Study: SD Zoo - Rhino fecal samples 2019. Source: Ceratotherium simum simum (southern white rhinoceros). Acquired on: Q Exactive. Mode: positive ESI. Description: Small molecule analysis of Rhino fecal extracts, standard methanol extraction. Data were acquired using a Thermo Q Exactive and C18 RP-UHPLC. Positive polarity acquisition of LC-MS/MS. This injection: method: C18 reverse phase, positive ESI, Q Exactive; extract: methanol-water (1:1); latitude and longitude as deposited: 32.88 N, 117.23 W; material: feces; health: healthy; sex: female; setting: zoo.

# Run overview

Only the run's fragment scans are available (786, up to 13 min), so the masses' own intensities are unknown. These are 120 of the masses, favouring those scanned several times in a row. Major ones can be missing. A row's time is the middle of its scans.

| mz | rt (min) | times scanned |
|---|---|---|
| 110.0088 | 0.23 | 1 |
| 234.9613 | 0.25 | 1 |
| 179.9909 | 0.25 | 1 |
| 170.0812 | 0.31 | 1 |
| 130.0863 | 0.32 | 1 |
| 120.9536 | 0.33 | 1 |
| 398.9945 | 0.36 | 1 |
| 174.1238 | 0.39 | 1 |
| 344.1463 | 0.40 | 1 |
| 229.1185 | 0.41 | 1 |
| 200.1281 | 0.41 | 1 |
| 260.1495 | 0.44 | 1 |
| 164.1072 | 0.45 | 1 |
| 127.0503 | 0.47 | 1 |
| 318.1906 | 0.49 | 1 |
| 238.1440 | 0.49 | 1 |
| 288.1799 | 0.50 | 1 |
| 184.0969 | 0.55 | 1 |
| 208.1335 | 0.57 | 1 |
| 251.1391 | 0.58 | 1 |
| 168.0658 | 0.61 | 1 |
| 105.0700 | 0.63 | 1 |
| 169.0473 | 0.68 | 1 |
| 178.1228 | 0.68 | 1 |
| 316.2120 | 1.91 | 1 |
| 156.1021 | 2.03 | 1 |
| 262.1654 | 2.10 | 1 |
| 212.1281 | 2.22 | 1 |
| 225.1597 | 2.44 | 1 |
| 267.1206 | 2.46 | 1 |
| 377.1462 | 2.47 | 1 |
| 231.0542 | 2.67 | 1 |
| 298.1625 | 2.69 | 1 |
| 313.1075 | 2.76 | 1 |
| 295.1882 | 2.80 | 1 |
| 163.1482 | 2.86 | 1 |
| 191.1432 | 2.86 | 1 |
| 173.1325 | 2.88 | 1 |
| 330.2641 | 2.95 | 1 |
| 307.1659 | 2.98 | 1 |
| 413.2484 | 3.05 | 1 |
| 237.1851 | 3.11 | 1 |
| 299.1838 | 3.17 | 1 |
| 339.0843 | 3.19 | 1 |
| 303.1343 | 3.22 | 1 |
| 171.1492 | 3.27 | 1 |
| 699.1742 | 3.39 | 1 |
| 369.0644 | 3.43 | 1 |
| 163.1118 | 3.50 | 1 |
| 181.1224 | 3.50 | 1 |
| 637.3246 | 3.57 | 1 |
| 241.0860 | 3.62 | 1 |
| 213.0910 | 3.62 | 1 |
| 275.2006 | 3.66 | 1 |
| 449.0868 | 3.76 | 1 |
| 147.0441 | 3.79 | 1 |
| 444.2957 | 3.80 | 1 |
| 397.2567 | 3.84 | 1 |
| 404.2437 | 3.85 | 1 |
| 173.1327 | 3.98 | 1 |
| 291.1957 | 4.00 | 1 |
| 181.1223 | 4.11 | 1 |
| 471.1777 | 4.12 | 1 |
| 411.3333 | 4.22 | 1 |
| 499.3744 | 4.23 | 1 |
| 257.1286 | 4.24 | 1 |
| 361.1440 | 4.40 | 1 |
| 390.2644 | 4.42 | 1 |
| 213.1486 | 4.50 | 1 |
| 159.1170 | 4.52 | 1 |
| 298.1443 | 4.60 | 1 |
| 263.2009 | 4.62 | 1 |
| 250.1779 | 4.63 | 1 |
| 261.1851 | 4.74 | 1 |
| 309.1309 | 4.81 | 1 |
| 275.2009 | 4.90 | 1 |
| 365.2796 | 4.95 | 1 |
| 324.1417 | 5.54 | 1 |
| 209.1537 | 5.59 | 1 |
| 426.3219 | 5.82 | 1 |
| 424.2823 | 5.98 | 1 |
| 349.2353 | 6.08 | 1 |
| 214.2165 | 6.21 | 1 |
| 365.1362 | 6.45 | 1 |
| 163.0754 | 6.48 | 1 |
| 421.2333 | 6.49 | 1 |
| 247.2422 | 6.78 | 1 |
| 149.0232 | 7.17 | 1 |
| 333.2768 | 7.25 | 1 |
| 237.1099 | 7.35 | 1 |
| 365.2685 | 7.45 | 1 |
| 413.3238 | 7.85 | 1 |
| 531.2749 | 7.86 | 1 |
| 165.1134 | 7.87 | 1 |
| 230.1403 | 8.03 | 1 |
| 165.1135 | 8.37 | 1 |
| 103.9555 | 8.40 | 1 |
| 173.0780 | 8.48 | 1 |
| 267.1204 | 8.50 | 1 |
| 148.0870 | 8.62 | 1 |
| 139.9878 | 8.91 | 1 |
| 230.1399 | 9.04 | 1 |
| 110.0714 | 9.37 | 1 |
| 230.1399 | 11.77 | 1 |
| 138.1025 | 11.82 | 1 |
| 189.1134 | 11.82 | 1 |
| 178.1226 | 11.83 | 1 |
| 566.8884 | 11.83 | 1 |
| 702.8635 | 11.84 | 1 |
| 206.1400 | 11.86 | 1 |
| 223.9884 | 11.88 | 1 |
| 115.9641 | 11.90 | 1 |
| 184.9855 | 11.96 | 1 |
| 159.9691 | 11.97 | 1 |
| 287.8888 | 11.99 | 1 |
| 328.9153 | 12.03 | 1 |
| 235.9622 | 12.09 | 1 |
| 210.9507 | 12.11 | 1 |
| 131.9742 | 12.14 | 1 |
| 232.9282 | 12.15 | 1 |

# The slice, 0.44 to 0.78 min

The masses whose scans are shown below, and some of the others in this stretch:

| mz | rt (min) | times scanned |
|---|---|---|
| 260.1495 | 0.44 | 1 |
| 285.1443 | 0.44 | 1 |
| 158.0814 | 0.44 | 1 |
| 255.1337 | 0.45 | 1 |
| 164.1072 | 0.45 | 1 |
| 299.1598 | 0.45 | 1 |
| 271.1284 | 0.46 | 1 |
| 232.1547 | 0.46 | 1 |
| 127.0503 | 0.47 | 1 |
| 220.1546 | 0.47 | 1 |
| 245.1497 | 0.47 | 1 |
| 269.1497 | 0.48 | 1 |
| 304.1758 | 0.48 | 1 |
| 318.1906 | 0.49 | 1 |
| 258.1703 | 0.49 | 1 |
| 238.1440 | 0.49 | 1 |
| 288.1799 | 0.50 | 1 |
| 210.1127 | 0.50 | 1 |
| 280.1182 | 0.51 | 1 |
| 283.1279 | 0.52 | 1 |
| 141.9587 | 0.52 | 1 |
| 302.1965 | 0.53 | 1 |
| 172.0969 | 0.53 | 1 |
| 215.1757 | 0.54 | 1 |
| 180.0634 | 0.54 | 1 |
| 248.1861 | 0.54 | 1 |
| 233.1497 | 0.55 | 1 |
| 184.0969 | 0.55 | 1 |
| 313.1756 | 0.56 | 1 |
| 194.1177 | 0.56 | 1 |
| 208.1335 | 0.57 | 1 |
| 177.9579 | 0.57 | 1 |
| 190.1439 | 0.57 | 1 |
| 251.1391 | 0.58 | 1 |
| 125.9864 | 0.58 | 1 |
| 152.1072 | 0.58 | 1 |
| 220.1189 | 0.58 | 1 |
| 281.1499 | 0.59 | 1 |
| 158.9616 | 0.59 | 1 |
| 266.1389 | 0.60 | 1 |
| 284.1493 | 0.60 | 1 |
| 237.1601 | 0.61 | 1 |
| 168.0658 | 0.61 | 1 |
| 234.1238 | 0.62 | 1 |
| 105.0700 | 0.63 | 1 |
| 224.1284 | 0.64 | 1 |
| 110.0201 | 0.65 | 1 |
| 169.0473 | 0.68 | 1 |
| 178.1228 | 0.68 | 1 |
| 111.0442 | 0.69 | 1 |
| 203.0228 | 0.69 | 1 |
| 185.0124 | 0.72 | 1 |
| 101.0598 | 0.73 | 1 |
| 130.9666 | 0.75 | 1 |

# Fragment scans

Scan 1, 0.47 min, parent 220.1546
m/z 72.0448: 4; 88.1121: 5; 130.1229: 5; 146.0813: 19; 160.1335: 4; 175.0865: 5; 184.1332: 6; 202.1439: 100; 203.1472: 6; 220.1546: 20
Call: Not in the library, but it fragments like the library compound (CCCC(C)NC(C=O)C(O)C(O)C(O)CO) offset by -30.0106 = -CH2O. Ion C10H22NO4+, neutral C10H21NO4. The scaffold is a hypothesis.
Peak assignments:
72.0448 C3H6NO+
130.1229 C7H16NO+
184.1332 C10H18NO2+
202.1439 C10H20NO3+
220.1546 precursor

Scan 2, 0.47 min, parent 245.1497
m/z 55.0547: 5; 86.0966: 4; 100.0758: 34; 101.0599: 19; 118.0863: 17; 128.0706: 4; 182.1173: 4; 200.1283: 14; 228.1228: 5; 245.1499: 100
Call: The ion is C11H21N2O4+. Class: Carboxylic acids and derivatives.
Peak assignments:
55.0547 C4H7+
86.0966 C5H12N+
100.0758 C5H10NO+
101.0599 C5H9O2+
118.0863 C5H12NO2+
128.0706 C6H10NO2+
182.1173 C10H16NO2+
200.1283 C10H18NO3+
228.1228 C11H18NO4+
245.1499 precursor

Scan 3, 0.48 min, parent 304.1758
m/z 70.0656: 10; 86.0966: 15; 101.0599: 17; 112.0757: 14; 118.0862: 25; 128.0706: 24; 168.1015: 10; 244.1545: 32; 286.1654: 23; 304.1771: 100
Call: Ion C14H26NO6+, likely [M+H]+ of C14H25NO6; structure open.
Peak assignments:
70.0656 C4H8N+
86.0966 C5H12N+
101.0599 C5H9O2+
112.0757 C6H10NO+
118.0862 C5H12NO2+
128.0706 C6H10NO2+
168.1015 C9H14NO2+
244.1545 C12H22NO4+
286.1654 C14H24NO5+
304.1771 precursor

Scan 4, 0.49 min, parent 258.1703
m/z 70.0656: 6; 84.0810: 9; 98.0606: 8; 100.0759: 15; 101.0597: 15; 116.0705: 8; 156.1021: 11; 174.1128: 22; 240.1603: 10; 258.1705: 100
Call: The ion is C13H24NO4+.
Peak assignments:
70.0656 C4H8N+
84.0810 C5H10N+
98.0606 C5H8NO+
100.0759 C5H10NO+
101.0597 C5H9O2+
116.0705 C5H10NO2+
156.1021 C8H14NO2+
174.1128 C8H16NO3+
240.1603 C13H22NO3+
258.1705 precursor

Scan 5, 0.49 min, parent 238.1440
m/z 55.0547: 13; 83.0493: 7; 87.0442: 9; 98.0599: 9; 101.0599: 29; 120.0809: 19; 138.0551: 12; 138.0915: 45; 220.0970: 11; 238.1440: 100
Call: The ion is C13H20NO3+.
Peak assignments:
55.0547 C4H7+
83.0493 C5H7O+
87.0442 C4H7O2+
98.0599 C5H8NO+
101.0599 C5H9O2+
120.0809 C8H10N+
138.0551 C7H8NO2+
138.0915 C8H12NO+
238.1440 precursor
Ranked candidates for C13H19NO3 [M+H]+:
0.38 7-Angelylretronecine, CC=C(C)C(=O)OC1CCN2CC=C(CO)C12
0.07 CC=C(C)C(=O)OCC1=CCN2CCC(O)C12
0.06 CC=C(C)C(=O)OCC1=CCN2CC(O)CC12
0.05 CC=C(C)C(=O)OC1CC2C(CO)=CCN2C1
0.44 something else

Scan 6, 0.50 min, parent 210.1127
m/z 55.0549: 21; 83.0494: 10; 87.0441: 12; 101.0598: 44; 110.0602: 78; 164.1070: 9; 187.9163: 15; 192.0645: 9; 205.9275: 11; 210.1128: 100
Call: Ion C11H16NO3+, likely [M+H]+ of C11H15NO3; structure open.
Peak assignments:
55.0549 C4H7+
83.0494 C5H7O+
87.0441 C4H7O2+
101.0598 C5H9O2+
110.0602 C6H8NO+
164.1070 C10H14NO+
210.1128 precursor

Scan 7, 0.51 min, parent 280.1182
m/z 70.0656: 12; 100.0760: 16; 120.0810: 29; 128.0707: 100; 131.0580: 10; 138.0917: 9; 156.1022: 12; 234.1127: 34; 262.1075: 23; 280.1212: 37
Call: The ion is C14H18NO5+.
Peak assignments:
70.0656 C4H8N+
100.0760 C5H10NO+
120.0810 C8H10N+
128.0707 C6H10NO2+
138.0917 C8H12NO+
156.1022 C8H14NO2+
234.1127 C13H16NO3+
262.1075 C14H16NO4+
280.1212 precursor

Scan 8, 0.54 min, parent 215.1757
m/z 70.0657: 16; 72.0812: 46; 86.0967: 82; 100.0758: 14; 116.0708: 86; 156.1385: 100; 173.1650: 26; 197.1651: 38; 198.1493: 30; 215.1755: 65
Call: Ion C11H23N2O2+, likely [M+H]+ of C11H22N2O2; structure open.
Peak assignments:
70.0657 C4H8N+
72.0812 C4H10N+
86.0967 C5H12N+
100.0758 C5H10NO+
116.0708 C5H10NO2+
156.1385 C9H18NO+
173.1650 C9H21N2O+
197.1651 C11H21N2O+
198.1493 C11H20NO2+
215.1755 precursor

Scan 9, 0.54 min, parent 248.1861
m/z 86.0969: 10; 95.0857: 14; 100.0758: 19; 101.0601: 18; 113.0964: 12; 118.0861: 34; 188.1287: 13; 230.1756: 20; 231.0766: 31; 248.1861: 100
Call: The ion is C12H26NO4+.
Peak assignments:
86.0969 C5H12N+
95.0857 C7H11+
100.0758 C5H10NO+
101.0601 C5H9O2+
113.0964 C7H13O+
118.0861 C5H12NO2+
188.1287 C9H18NO3+
230.1756 C12H24NO3+
248.1861 precursor

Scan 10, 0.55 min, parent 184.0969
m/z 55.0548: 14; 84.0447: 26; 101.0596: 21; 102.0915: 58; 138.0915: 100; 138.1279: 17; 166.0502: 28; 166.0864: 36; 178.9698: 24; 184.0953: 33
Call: The ion is C9H14NO3+. May be an in-source fragment.
Peak assignments:
55.0548 C4H7+
84.0447 C4H6NO+
101.0596 C5H9O2+
102.0915 C5H12NO+
138.0915 C8H12NO+
166.0864 C9H12NO2+
184.0953 precursor

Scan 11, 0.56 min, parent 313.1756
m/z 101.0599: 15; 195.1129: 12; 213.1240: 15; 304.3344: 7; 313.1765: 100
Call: Ion C15H25N2O5+, likely [M+H]+ of C15H24N2O5; structure open. A better scan would help confirm this.
Peak assignments:
101.0599 C5H9O2+
195.1129 C10H15N2O2+
213.1240 C10H17N2O3+
313.1765 precursor
Ranked candidates for C15H24N2O5 [M+H]+:
0.12 CC(C)(C)OC(=O)N1CCCC1C(=O)N1CCCC1C(=O)O
0.88 something else

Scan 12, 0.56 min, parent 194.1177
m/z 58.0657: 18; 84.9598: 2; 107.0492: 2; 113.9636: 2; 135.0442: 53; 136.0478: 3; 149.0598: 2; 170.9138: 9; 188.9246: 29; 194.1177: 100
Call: [M]+ of C11H16NO2; best candidate, uncertain: (4-carboxyphenyl)methyl-trimethylazanium, C[N+](C)(C)Cc1ccc(C(=O)O)cc1. Class: Benzene and substituted derivatives.
Peak assignments:
58.0657 C3H8N+
135.0442 C8H7O2+
194.1177 precursor
Ranked candidates for C11H16NO2 [M]+:
0.67 (4-carboxyphenyl)methyl-trimethylazanium, C[N+](C)(C)Cc1ccc(C(=O)O)cc1
0.03 (3-carboxyphenyl)methyl-trimethylazanium, C[N+](C)(C)Cc1cccc(C(=O)O)c1
0.30 something else

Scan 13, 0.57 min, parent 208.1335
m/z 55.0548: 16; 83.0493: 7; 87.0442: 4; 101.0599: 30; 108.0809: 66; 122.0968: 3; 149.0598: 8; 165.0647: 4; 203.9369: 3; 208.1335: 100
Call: The ion is C12H18NO2+.
Peak assignments:
55.0548 C4H7+
83.0493 C5H7O+
87.0442 C4H7O2+
101.0599 C5H9O2+
108.0809 C7H10N+
122.0968 C8H12N+
149.0598 C9H9O2+
208.1335 precursor

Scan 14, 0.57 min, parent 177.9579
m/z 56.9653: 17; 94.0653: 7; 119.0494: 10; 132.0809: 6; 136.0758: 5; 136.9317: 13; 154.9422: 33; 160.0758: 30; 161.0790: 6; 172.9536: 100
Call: Reads as inorganic or metal-containing ion.

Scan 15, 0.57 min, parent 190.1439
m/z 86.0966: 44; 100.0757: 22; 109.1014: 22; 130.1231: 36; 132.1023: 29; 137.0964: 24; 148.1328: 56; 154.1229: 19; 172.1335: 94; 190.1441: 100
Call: The ion is C9H20NO3+.
Peak assignments:
86.0966 C5H12N+
100.0757 C5H10NO+
109.1014 C8H13+
130.1231 C7H16NO+
132.1023 C6H14NO2+
137.0964 C9H13O+
148.1328 C7H18NO2+
154.1229 C9H16NO+
172.1335 C9H18NO2+
190.1441 precursor

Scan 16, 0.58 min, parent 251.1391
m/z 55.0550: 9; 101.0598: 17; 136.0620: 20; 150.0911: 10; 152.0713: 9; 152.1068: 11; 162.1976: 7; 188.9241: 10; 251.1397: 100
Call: The ion is C13H19N2O3+. This ion alone may not settle the call.
Peak assignments:
55.0550 C4H7+
101.0598 C5H9O2+
150.0911 C9H12NO+
152.0713 C8H10NO2+
152.1068 C9H14NO+
251.1397 precursor

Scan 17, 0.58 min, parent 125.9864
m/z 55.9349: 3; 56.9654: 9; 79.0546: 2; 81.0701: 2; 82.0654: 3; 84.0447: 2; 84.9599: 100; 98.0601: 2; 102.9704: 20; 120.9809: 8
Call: Probably not a sample metabolite as such: calcium adduct ion, CaC3H4NO2+.

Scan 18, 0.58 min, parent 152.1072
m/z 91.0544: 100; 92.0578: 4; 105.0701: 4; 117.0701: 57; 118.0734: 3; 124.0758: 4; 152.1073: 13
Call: The ion is C9H14NO+. Class: Benzene and substituted derivatives.
Peak assignments:
91.0544 C7H7+
105.0701 C8H9+
117.0701 C9H9+
152.1073 precursor

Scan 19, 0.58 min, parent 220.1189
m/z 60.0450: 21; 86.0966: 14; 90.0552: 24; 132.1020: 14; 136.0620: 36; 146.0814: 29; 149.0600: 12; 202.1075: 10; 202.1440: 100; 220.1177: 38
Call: The ion is C9H18NO5+.

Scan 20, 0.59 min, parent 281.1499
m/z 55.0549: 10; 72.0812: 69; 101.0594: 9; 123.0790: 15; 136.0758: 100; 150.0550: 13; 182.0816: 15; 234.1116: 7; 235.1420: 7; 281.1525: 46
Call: Tentatively Val-Tyr, CC(C)C(N)C(=O)NC(Cc1ccc(O)cc1)C(=O)O or a related isomer (C14H20N2O4, [M+H]+). Class: Carboxylic acids and derivatives.
Peak assignments:
55.0549 C4H7+
72.0812 C4H10N+
101.0594 C5H9O2+
136.0758 C8H10NO+
150.0550 C8H8NO2+
182.0816 C9H12NO3+
281.1525 precursor
Ranked candidates for C14H20N2O4 [M+H]+:
0.21 Val-Tyr, CC(C)C(N)C(=O)NC(Cc1ccc(O)cc1)C(=O)O
0.05 Tyrosyl-Valine, CC(C)C(NC(=O)C(N)Cc1ccc(O)cc1)C(=O)O
0.74 something else

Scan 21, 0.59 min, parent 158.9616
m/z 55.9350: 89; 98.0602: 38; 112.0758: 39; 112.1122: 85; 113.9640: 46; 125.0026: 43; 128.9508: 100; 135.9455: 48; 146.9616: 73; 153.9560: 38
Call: Reads as salt cluster ion.

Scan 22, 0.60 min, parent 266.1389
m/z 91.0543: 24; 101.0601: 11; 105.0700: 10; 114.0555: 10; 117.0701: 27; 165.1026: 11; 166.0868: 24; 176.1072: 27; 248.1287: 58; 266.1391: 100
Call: The ion is C14H20NO4+.
Peak assignments:
91.0543 C7H7+
101.0601 C5H9O2+
105.0700 C8H9+
114.0555 C5H8NO2+
117.0701 C9H9+
166.0868 C9H12NO2+
176.1072 C11H14NO+
248.1287 C14H18NO3+
266.1391 precursor

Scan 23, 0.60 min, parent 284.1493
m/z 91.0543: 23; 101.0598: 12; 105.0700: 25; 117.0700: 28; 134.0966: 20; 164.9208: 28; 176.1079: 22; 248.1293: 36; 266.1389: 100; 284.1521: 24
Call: Ion C14H22NO5+, likely [M+H]+ of C14H21NO5; structure open. Class: Benzene and substituted derivatives.
Peak assignments:
91.0543 C7H7+
101.0598 C5H9O2+
105.0700 C8H9+
117.0700 C9H9+
134.0966 C9H12N+
176.1079 C11H14NO+
248.1293 C14H18NO3+
266.1389 C14H20NO4+
284.1521 precursor
Ranked candidates for C14H21NO5 [M+H]+:
0.06 3,4,5,6-tetrahydroxy-2-(2-phenylethylamino)hexanal, O=CC(NCCc1ccccc1)C(O)C(O)C(O)CO
0.06 OCC1C(O)C(O)C(O)CN1CC(O)c1ccccc1
0.04 CC(NC1OCC(O)C(O)C1O)C(O)c1ccccc1 (in silico)
0.84 something else

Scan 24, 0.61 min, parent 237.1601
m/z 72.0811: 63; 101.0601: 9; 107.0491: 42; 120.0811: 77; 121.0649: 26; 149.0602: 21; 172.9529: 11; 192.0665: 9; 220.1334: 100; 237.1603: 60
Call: [M+H]+ of C13H20N2O2; best candidate, uncertain: N-(4-aminobutyl)-3-(4-hydroxyphenyl)propanimidic acid, NCCCCNC(=O)CCc1ccc(O)cc1.
Peak assignments:
72.0811 C4H10N+
101.0601 C5H9O2+
107.0491 C7H7O+
120.0811 C8H10N+
121.0649 C8H9O+
149.0602 C9H9O2+
220.1334 C13H18NO2+
237.1603 precursor
Ranked candidates for C13H20N2O2 [M+H]+:
0.62 N-(4-aminobutyl)-3-(4-hydroxyphenyl)propanimidic acid, NCCCCNC(=O)CCc1ccc(O)cc1
0.03 N-(4-aminobutyl)-3-(2-hydroxyphenyl)propanamide, NCCCCNC(=O)CCc1ccccc1O
0.35 something else

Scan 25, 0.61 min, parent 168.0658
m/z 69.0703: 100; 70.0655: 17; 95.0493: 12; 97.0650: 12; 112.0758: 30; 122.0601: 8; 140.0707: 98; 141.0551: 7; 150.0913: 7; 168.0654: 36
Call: The ion is C8H10NO3+.
Peak assignments:
69.0703 C5H9+
70.0655 C4H8N+
95.0493 C6H7O+
97.0650 C6H9O+
112.0758 C6H10NO+
122.0601 C7H8NO+
140.0707 C7H10NO2+
141.0551 C7H9O3+
168.0654 precursor

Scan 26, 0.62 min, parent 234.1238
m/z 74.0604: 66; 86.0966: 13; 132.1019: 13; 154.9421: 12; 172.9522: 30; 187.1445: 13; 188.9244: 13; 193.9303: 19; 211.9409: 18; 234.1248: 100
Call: Ion formula probably C12H16N3O2+. A better scan would help confirm this.

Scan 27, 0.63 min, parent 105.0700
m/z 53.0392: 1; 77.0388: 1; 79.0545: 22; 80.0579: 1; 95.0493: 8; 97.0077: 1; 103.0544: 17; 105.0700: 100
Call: The ion is C8H9+.

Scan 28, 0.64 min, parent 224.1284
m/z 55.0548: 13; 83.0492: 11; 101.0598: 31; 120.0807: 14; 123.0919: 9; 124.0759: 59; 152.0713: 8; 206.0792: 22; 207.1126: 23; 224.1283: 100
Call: The ion is C12H18NO3+.
Peak assignments:
55.0548 C4H7+
83.0492 C5H7O+
101.0598 C5H9O2+
120.0807 C8H10N+
124.0759 C7H10NO+
152.0713 C8H10NO2+
224.1283 precursor

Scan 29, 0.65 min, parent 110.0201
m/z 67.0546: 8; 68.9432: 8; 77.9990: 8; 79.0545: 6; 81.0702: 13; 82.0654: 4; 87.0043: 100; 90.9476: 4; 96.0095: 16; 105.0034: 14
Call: Reads as inorganic or metal-containing ion. A better scan would help confirm this.

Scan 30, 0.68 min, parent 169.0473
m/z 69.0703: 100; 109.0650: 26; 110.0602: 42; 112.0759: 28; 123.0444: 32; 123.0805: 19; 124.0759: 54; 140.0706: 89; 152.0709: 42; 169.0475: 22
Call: Small ions: 69.0703 C5H9+.

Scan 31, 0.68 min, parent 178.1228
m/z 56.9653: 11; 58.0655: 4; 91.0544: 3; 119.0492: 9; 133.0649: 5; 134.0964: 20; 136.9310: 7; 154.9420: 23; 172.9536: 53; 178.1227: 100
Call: Ion formula probably C11H16NO+.

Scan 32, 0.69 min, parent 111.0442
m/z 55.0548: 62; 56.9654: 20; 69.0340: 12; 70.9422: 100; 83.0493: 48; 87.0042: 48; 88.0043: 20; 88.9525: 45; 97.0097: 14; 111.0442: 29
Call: Ion C6H7O2+, likely [M+H]+ of C6H6O2; structure open. Much of the strong signal is not assigned to this ion.

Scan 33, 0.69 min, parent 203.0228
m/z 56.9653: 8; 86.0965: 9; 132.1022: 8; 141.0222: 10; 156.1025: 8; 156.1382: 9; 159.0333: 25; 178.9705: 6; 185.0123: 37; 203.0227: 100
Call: Probably not a sample metabolite as such: calcium adduct ion, CaC6H11O5+.

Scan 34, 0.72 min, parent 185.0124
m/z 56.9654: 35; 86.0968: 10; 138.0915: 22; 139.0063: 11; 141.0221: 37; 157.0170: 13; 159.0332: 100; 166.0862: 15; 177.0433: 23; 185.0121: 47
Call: Probably not a sample metabolite as such: calcium adduct ion, CaC6H9O4+.

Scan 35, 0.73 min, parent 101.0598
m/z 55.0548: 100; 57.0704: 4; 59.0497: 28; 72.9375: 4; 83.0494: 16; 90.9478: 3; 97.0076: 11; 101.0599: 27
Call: [M+H]+ of C5H8O2; best candidate, uncertain: 5-valerolactone, O=C1CCCCO1. Class: Lactones.
Peak assignments:
55.0548 C4H7+
59.0497 C3H7O+
83.0494 C5H7O+
101.0599 precursor
Ranked candidates for C5H8O2 [M+H]+:
0.64 5-valerolactone, O=C1CCCCO1
0.05 Gamma-Valerolactone, CC1CCC(=O)O1
0.31 something else

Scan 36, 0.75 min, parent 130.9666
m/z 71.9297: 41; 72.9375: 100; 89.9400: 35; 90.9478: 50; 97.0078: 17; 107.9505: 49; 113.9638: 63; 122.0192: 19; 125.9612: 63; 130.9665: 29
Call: Reads as inorganic or metal-containing ion.

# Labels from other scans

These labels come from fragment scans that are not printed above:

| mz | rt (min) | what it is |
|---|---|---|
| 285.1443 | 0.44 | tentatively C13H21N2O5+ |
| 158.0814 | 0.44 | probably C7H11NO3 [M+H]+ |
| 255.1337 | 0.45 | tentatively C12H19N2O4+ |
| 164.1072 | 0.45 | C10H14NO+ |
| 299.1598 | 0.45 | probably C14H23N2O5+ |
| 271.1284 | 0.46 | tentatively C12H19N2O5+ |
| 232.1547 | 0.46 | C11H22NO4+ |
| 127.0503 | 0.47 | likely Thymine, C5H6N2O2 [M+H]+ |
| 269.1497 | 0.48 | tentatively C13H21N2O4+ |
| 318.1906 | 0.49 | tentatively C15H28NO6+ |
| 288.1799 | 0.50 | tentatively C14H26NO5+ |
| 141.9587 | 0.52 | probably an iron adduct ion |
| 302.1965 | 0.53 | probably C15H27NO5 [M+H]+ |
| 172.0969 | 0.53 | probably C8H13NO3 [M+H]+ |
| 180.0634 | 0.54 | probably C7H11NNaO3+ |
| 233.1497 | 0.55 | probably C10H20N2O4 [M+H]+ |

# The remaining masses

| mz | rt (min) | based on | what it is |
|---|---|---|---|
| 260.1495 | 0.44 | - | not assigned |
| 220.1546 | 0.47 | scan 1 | C10H22NO4+ |
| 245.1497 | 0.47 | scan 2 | C11H21N2O4+ |
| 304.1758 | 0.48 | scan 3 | probably C14H25NO6 [M+H]+ |
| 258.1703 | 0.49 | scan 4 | C13H24NO4+ |
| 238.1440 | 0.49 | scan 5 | C13H20NO3+ |
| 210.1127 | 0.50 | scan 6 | probably C11H15NO3 [M+H]+ |
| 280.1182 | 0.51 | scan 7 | C14H18NO5+ |
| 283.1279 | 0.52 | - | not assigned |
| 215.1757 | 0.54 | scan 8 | probably C11H22N2O2 [M+H]+ |
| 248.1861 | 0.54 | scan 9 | C12H26NO4+ |
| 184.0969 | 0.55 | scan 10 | C9H14NO3+ |
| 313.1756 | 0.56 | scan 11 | probably C15H24N2O5 [M+H]+ |
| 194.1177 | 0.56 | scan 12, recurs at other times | tentatively (4-carboxyphenyl)methyl-trimethylazanium, C11H16NO2 [M]+, usually a lab contaminant (perhaps background, or a peak's tail) |
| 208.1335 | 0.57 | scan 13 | C12H18NO2+ |
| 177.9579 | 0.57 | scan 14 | probably an inorganic or metal-containing ion |
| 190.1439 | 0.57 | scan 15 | C9H20NO3+ |
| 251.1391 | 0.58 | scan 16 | probably C13H19N2O3+ |
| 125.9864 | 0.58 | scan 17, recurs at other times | probably a calcium adduct ion (perhaps background, or a peak's tail) |
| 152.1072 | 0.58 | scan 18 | C9H14NO+ |
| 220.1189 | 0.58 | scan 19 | probably C9H18NO5+ |
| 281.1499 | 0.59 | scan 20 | tentatively Val-Tyr or an isomer, C14H20N2O4 [M+H]+ |
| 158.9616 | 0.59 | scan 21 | probably a salt cluster ion |
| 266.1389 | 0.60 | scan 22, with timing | probably [M+H-H2O]+ of the molecule that gives 284.1493 (C14H21NO5) |
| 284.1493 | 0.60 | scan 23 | probably C14H21NO5 [M+H]+ |
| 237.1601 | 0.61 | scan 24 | tentatively N-(4-aminobutyl)-3-(4-hydroxyphenyl)propanimidic acid, C13H20N2O2 [M+H]+ |
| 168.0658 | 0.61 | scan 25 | C8H10NO3+ |
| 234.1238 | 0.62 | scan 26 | tentatively C12H16N3O2+ |
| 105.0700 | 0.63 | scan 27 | probably C8H9+ |
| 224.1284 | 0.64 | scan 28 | C12H18NO3+ |
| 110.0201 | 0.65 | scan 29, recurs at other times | probably an inorganic or metal-containing ion (perhaps background, or a peak's tail) |
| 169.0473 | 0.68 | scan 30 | not assigned |
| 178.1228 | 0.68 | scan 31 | tentatively C11H16NO+ |
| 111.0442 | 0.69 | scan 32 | probably C6H6O2 [M+H]+ (the spectrum may be mixed) |
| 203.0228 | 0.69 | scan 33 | probably a calcium adduct ion |
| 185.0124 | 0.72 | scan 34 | probably a calcium adduct ion |
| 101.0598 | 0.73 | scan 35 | tentatively 5-valerolactone, C5H8O2 [M+H]+ |
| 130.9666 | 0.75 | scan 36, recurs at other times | probably an inorganic or metal-containing ion (perhaps background, or a peak's tail) |

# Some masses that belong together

- At 0.60 min, 2 masses probably come from one molecule, C14H21NO5: 284.1493 [M+H]+ and 266.1389 [M+H-H2O]+.